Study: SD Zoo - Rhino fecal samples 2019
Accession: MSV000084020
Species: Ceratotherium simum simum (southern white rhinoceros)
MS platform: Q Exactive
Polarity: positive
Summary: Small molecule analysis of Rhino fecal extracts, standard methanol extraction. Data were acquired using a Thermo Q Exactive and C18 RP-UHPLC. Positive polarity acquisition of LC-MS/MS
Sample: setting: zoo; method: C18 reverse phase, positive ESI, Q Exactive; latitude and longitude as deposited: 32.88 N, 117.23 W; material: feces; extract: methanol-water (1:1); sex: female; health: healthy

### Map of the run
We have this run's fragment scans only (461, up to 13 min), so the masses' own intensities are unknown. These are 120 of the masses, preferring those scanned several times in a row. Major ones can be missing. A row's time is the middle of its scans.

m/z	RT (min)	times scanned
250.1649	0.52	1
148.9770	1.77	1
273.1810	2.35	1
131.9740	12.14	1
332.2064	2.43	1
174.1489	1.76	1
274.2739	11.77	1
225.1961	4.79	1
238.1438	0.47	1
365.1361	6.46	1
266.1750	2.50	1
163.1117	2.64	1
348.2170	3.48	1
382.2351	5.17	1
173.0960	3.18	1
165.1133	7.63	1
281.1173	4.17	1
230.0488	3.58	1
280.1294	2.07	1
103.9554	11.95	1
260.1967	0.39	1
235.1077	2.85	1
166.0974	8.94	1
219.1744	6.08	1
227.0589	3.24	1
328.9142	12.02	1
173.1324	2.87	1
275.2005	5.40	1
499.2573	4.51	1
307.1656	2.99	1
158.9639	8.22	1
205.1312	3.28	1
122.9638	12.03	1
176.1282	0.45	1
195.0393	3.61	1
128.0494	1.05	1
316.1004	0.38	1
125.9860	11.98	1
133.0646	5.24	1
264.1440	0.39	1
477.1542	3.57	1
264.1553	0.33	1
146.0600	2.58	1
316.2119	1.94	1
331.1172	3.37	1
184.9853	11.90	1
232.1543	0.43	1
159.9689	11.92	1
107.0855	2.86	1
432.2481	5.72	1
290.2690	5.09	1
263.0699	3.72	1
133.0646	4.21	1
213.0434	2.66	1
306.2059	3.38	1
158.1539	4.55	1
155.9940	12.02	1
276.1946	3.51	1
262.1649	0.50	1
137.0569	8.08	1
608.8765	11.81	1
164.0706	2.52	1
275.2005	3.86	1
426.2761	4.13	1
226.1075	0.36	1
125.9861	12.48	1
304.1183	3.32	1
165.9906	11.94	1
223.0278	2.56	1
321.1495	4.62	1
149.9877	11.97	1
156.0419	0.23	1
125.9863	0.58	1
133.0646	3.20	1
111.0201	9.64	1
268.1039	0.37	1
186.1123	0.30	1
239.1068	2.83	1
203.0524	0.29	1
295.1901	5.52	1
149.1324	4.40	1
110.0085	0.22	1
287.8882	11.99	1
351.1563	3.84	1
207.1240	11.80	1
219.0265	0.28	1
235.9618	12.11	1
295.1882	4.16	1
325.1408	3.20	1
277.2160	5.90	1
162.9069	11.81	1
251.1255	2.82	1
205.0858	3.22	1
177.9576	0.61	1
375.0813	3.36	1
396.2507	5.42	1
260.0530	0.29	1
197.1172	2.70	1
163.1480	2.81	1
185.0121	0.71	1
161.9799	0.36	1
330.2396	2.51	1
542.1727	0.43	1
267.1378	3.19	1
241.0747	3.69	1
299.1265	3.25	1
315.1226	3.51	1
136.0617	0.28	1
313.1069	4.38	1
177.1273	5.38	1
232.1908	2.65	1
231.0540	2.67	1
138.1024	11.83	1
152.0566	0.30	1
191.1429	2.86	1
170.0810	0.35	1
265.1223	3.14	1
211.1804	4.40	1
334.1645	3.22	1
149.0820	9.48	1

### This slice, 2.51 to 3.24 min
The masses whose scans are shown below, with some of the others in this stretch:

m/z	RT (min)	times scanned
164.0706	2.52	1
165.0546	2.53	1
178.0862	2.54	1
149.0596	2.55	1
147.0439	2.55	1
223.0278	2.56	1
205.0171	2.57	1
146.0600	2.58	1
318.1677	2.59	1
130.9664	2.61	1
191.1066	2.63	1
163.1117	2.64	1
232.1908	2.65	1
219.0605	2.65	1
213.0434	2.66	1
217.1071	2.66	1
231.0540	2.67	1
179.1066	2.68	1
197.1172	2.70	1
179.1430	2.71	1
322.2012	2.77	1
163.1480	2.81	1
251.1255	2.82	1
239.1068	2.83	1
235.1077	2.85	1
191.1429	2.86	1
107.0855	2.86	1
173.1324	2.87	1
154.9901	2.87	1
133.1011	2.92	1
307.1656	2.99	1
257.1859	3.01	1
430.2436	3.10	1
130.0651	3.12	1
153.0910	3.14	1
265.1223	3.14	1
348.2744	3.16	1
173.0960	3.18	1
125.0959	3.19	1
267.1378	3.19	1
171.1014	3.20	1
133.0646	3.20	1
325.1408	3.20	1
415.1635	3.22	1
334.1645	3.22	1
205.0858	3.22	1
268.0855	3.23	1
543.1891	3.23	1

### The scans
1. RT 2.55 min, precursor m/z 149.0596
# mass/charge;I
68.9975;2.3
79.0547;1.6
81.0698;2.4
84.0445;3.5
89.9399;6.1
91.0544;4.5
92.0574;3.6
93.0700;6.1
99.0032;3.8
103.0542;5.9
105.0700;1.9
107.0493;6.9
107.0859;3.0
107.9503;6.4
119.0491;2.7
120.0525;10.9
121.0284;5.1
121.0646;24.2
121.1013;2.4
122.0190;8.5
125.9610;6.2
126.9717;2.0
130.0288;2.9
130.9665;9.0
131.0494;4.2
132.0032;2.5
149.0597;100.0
Ion formula C9H9O2+; adduct and structure open.

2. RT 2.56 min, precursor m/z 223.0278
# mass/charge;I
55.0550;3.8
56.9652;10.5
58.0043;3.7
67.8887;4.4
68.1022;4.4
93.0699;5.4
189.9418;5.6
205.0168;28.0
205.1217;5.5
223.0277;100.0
Precursor loses H2O to 205.0168. No confident formula. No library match.

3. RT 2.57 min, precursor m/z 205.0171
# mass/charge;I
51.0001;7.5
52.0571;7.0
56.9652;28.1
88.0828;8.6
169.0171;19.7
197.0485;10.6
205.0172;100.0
Probably not a sample metabolite as such: calcium adduct ion, CaC9H9O3+.

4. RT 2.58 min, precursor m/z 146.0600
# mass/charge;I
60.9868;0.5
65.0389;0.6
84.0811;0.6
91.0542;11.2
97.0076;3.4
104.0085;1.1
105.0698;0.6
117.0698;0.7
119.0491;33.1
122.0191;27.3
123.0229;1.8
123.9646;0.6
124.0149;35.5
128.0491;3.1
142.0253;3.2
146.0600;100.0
Ion formula C9H8NO+; adduct and structure open.

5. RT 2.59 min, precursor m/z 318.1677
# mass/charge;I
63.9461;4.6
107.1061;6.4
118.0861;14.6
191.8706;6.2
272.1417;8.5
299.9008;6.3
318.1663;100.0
Ion formula probably C16H25NNaO4+. A better scan would help confirm this.

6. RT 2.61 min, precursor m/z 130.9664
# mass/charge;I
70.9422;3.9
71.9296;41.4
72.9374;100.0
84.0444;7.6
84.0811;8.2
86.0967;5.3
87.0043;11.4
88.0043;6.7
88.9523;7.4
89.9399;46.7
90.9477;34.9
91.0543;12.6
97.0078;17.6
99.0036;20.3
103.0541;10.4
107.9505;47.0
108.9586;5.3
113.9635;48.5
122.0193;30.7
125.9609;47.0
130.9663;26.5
Likely inorganic or metal-containing ion.

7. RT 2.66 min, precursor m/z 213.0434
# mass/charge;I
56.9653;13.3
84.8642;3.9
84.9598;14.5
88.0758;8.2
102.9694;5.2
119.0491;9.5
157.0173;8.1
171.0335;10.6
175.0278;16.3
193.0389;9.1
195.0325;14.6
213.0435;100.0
Probably not a sample metabolite as such: calcium adduct ion, CaC8H13O4+.

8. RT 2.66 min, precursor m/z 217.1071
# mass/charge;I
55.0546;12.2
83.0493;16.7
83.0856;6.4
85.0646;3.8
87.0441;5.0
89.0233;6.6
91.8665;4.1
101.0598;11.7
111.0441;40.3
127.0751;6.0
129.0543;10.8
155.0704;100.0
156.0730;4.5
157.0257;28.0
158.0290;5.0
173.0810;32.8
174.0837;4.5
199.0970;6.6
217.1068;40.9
Tentatively Lactone G (AA-DEG), O=C1CCCCC(=O)OCCOCCO1 (C10H16O5, [M+H]+).
Fragment ions: 55.0546 = C4H7+ | 83.0493 = C5H7O+ | 83.0856 = C6H11+ | 87.0441 = C4H7O2+ | 89.0233 = C3H5O3+ | 101.0598 = C5H9O2+ | 111.0441 = C6H7O2+ | 127.0751 = C7H11O2+ | 129.0543 = C6H9O3+ | 155.0704 = C8H11O3+ | 173.0810 = C8H13O4+ | 199.0970 = C10H15O4+ | 217.1068 = C10H17O5+ precursor
Possible structures for C10H16O5 [M+H]+ (probability): Lactone G (AA-DEG), O=C1CCCCC(=O)OCCOCCO1 0.61 | none of these 0.39

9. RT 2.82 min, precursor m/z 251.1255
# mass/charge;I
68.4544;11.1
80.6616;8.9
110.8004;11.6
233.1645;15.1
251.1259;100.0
Ion formula probably C12H20NaO4+. A better scan would help confirm this.

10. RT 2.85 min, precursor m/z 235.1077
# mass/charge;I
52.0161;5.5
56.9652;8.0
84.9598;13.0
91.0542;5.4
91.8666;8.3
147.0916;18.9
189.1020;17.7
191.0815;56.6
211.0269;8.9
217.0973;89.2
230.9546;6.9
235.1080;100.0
C12H15N2O3+; most likely C12H14N2O3 as [M+H]+. No structure assigned.
Fragment ions: 91.0542 = C7H7+ | 147.0916 = C9H11N2+ | 189.1020 = C11H13N2O+ | 191.0815 = C10H11N2O2+ | 217.0973 = C12H13N2O2+ | 235.1080 = C12H15N2O3+ precursor
Possible structures for C12H14N2O3 [M+H]+ (probability): 4-(2-hydroxyethyl)-6,7-dimethyl-1H-quinoxaline-2,3-dione, Cc1cc2[nH]c(=O)c(=O)n(CCO)c2cc1C 0.11 | none of these 0.89

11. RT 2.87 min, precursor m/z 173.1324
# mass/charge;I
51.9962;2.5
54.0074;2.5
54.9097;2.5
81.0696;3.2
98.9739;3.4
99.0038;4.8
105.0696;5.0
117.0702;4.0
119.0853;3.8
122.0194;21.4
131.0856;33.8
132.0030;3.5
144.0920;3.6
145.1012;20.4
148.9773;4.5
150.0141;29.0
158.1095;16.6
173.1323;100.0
Ion formula C13H17+; adduct and structure open. A better scan would help confirm this.
Fragment ions: 81.0696 = C6H9+ | 105.0696 = C8H9+ | 117.0702 = C9H9+ | 119.0853 = C9H11+ | 131.0856 = C10H11+ | 145.1012 = C11H13+ | 158.1095 = C12H14+• | 173.1323 = C13H17+ precursor
Possible structures (probability): 4,6,7-trimethyl-1,2,3,4-tetrahydronaphthalen-1-ol, Cc1cc2c(cc1C)C(O)CCC2C as [M+H-H2O]+ 0.06 | 1,1,6-Trimethyl-1,2-dihydronaphthalene, Cc1ccc2c(c1)C=CCC2(C)C as [M+H]+ 0.05 | 2,2,4,7-tetramethyl-1,3-dihydroinden-1-ol, Cc1ccc(C)c2c1CC(C)(C)C2O as [M+H-H2O]+ 0.04 | none of these 0.85

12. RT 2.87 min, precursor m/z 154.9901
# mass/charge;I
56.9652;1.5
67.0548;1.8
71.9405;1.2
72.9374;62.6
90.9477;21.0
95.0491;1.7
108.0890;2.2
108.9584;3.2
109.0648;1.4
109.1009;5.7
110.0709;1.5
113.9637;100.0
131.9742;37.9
Likely inorganic or metal-containing ion.

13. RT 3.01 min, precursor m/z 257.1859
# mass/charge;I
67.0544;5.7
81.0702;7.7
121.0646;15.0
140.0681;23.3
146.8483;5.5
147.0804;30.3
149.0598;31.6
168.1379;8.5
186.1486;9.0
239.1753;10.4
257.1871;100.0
Ion formula probably C13H25N2O3+. A better scan would help confirm this.
Fragment ions: 67.0544 = C5H7+ | 81.0702 = C6H9+ | 121.0646 = C8H9O+ | 147.0804 = C10H11O+ | 168.1379 = C10H18NO+ | 186.1486 = C10H20NO2+ | 239.1753 = C13H23N2O2+ | 257.1871 = C13H25N2O3+ precursor

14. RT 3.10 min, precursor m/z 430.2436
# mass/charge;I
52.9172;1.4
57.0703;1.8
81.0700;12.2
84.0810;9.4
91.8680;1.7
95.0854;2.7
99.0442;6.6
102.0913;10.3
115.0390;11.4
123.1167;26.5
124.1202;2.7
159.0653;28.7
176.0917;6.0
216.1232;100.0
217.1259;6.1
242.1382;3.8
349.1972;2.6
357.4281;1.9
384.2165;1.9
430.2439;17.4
Likely COC(=O)CCC(=O)OCCN1C(C)(C)CC(OC(=O)CCC(=O)OC)CC1(C)C (C21H35NO8, [M+H]+). Likely class: Carboxylic acids and derivatives.
Fragment ions: 81.0700 = C6H9+ | 84.0810 = C5H10N+ tetrahydropyridinium (piperidine type) | 99.0442 = C5H7O2+ | 102.0913 = C5H12NO+ | 115.0390 = C5H7O3+ | 123.1167 = C9H15+ | 159.0653 = C7H11O4+ | 176.0917 = C7H14NO4+ | 216.1232 = C10H18NO4+ | 430.2439 = C21H36NO8+ precursor
Possible structures for C21H35NO8 [M+H]+ (probability): COC(=O)CCC(=O)OCCN1C(C)(C)CC(OC(=O)CCC(=O)OC)CC1(C)C 0.78 | none of these 0.22

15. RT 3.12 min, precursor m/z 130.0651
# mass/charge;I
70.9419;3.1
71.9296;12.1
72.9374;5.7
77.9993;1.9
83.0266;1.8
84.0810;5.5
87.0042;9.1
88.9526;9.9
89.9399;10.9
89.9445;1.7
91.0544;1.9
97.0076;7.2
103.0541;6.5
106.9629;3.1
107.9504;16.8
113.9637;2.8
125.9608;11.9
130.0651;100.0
Ion formula probably C9H8N+.

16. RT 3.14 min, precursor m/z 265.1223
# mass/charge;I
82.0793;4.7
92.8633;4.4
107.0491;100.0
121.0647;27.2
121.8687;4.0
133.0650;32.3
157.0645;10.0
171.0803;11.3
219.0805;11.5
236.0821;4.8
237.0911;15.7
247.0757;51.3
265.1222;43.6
Ion formula C18H17O2+; adduct and structure open.
Fragment ions: 107.0491 = C7H7O+ | 121.0647 = C8H9O+ | 133.0650 = C9H9O+ | 157.0645 = C11H9O+ | 171.0803 = C12H11O+ | 219.0805 = C16H11O+ | 237.0911 = C16H13O2+ | 265.1222 = C18H17O2+ precursor
Possible structures (probability): 5,6,11,12-tetrahydrochrysene-2,8-diol, Oc1ccc2c(c1)CCC1=C2CCc2cc(O)ccc21 as [M+H]+ 0.06 | 3'-methyl-2,2'-spirobi[1,3-dihydroindene]-1',5,5'-triol, CC1c2cc(O)ccc2C(O)C12Cc1ccc(O)cc1C2 as [M+H-H2O]+ 0.04 | none of these 0.90

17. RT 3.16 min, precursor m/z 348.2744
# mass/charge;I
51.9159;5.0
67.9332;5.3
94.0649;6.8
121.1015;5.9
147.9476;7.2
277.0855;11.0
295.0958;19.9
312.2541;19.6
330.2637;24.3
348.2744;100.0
Ion formula probably C18H38NO5+.
Fragment ions: 94.0649 = C6H8N+ | 121.1015 = C9H13+ | 312.2541 = C18H34NO3+ | 330.2637 = C18H36NO4+ | 348.2744 = C18H38NO5+ precursor
Possible structures for C18H37NO5 [M+H]+ (probability): 2-(dodecylamino)-3,4,5,6-tetrahydroxyhexanal, CCCCCCCCCCCCNC(C=O)C(O)C(O)C(O)CO 0.17 | none of these 0.83

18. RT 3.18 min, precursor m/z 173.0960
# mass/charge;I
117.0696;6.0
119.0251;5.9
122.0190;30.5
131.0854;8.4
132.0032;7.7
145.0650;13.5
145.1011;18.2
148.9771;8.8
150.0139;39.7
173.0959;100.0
Ion formula C12H13O+; adduct and structure open.

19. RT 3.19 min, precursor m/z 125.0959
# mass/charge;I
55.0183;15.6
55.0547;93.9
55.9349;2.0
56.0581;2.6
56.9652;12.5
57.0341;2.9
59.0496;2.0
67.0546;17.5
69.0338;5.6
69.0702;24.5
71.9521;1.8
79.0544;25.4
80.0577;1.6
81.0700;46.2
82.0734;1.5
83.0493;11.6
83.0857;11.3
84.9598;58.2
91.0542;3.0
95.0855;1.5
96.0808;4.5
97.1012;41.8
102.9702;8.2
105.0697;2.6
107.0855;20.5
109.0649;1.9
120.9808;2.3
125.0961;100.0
C8H13O+; most likely C8H12O as [M+H]+. No structure assigned.
Fragment ions: 55.0183 = C3H3O+ | 55.0547 = C4H7+ | 67.0546 = C5H7+ | 69.0338 = C4H5O+ | 69.0702 = C5H9+ | 79.0544 = C6H7+ | 81.0700 = C6H9+ | 83.0493 = C5H7O+ | 83.0857 = C6H11+ | 97.1012 = C7H13+ | 107.0855 = C8H11+ | 125.0961 = C8H13O+ precursor

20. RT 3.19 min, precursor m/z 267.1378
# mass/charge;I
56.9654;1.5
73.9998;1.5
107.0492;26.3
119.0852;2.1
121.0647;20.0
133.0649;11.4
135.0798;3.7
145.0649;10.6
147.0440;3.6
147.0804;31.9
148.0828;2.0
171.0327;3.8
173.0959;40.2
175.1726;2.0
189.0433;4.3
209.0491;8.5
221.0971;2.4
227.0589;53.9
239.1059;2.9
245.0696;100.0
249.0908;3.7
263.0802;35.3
Ion formula C18H19O2+; adduct and structure open. A better scan would help confirm this. Much of the strong signal is not assigned to this ion.

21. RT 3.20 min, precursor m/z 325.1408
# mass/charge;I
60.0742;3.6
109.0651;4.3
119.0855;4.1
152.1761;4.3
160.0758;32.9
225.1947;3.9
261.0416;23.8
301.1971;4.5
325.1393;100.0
Ion formula probably C18H22NaO4+. Another ion of the same compound would help confirm this.

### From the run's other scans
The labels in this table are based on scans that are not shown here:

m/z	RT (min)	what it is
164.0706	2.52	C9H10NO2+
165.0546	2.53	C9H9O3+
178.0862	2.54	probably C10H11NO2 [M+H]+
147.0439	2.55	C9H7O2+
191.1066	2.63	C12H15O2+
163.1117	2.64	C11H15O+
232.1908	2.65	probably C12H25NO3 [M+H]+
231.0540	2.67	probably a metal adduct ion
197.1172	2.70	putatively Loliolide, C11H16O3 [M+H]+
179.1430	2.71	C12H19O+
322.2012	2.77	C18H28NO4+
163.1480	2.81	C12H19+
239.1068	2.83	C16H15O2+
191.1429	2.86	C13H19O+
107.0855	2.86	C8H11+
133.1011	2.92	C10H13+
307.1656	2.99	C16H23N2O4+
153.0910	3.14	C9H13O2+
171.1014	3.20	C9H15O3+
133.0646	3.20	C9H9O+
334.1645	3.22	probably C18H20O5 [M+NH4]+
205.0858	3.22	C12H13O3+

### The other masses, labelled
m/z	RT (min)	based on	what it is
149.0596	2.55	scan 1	probably C9H9O2+
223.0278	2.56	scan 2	unknown
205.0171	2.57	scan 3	probably a calcium adduct ion
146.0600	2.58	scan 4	probably C9H8NO+
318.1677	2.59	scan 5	tentatively C16H25NNaO4+
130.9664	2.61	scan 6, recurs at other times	probably an inorganic or metal-containing ion (perhaps background, or a peak's tail)
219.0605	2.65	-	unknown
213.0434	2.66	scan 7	probably a calcium adduct ion
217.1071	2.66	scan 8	tentatively Lactone G (AA-DEG), C10H16O5 [M+H]+, usually a lab contaminant
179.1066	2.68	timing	probably [M+H-H2O]+ of the molecule that gives 197.1172 (putatively Loliolide)
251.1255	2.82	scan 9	tentatively C12H20NaO4+
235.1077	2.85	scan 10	probably C12H14N2O3 [M+H]+
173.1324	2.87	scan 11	probably C13H17+
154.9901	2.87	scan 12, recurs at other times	probably an inorganic or metal-containing ion (perhaps background, or a peak's tail)
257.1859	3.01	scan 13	tentatively C13H25N2O3+
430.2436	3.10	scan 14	likely COC(=O)CCC(=O)OCCN1C(C)(C)CC(OC(=O)CCC(=O)OC)CC1(C)C, C21H35NO8 [M+H]+, usually a lab contaminant
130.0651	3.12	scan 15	tentatively C9H8N+
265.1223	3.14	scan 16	C18H17O2+
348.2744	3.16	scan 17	tentatively C18H38NO5+
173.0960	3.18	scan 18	probably C12H13O+
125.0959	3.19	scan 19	probably C8H12O [M+H]+
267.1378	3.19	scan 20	probably C18H19O2+ (the spectrum may be mixed)
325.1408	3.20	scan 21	tentatively C18H22NaO4+
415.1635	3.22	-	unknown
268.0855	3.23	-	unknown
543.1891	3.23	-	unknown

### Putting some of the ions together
- At 2.70 min, 2 masses probably come from one molecule, putatively Loliolide (C11H16O3): 197.1172 [M+H]+ and 179.1066 [M+H-H2O]+.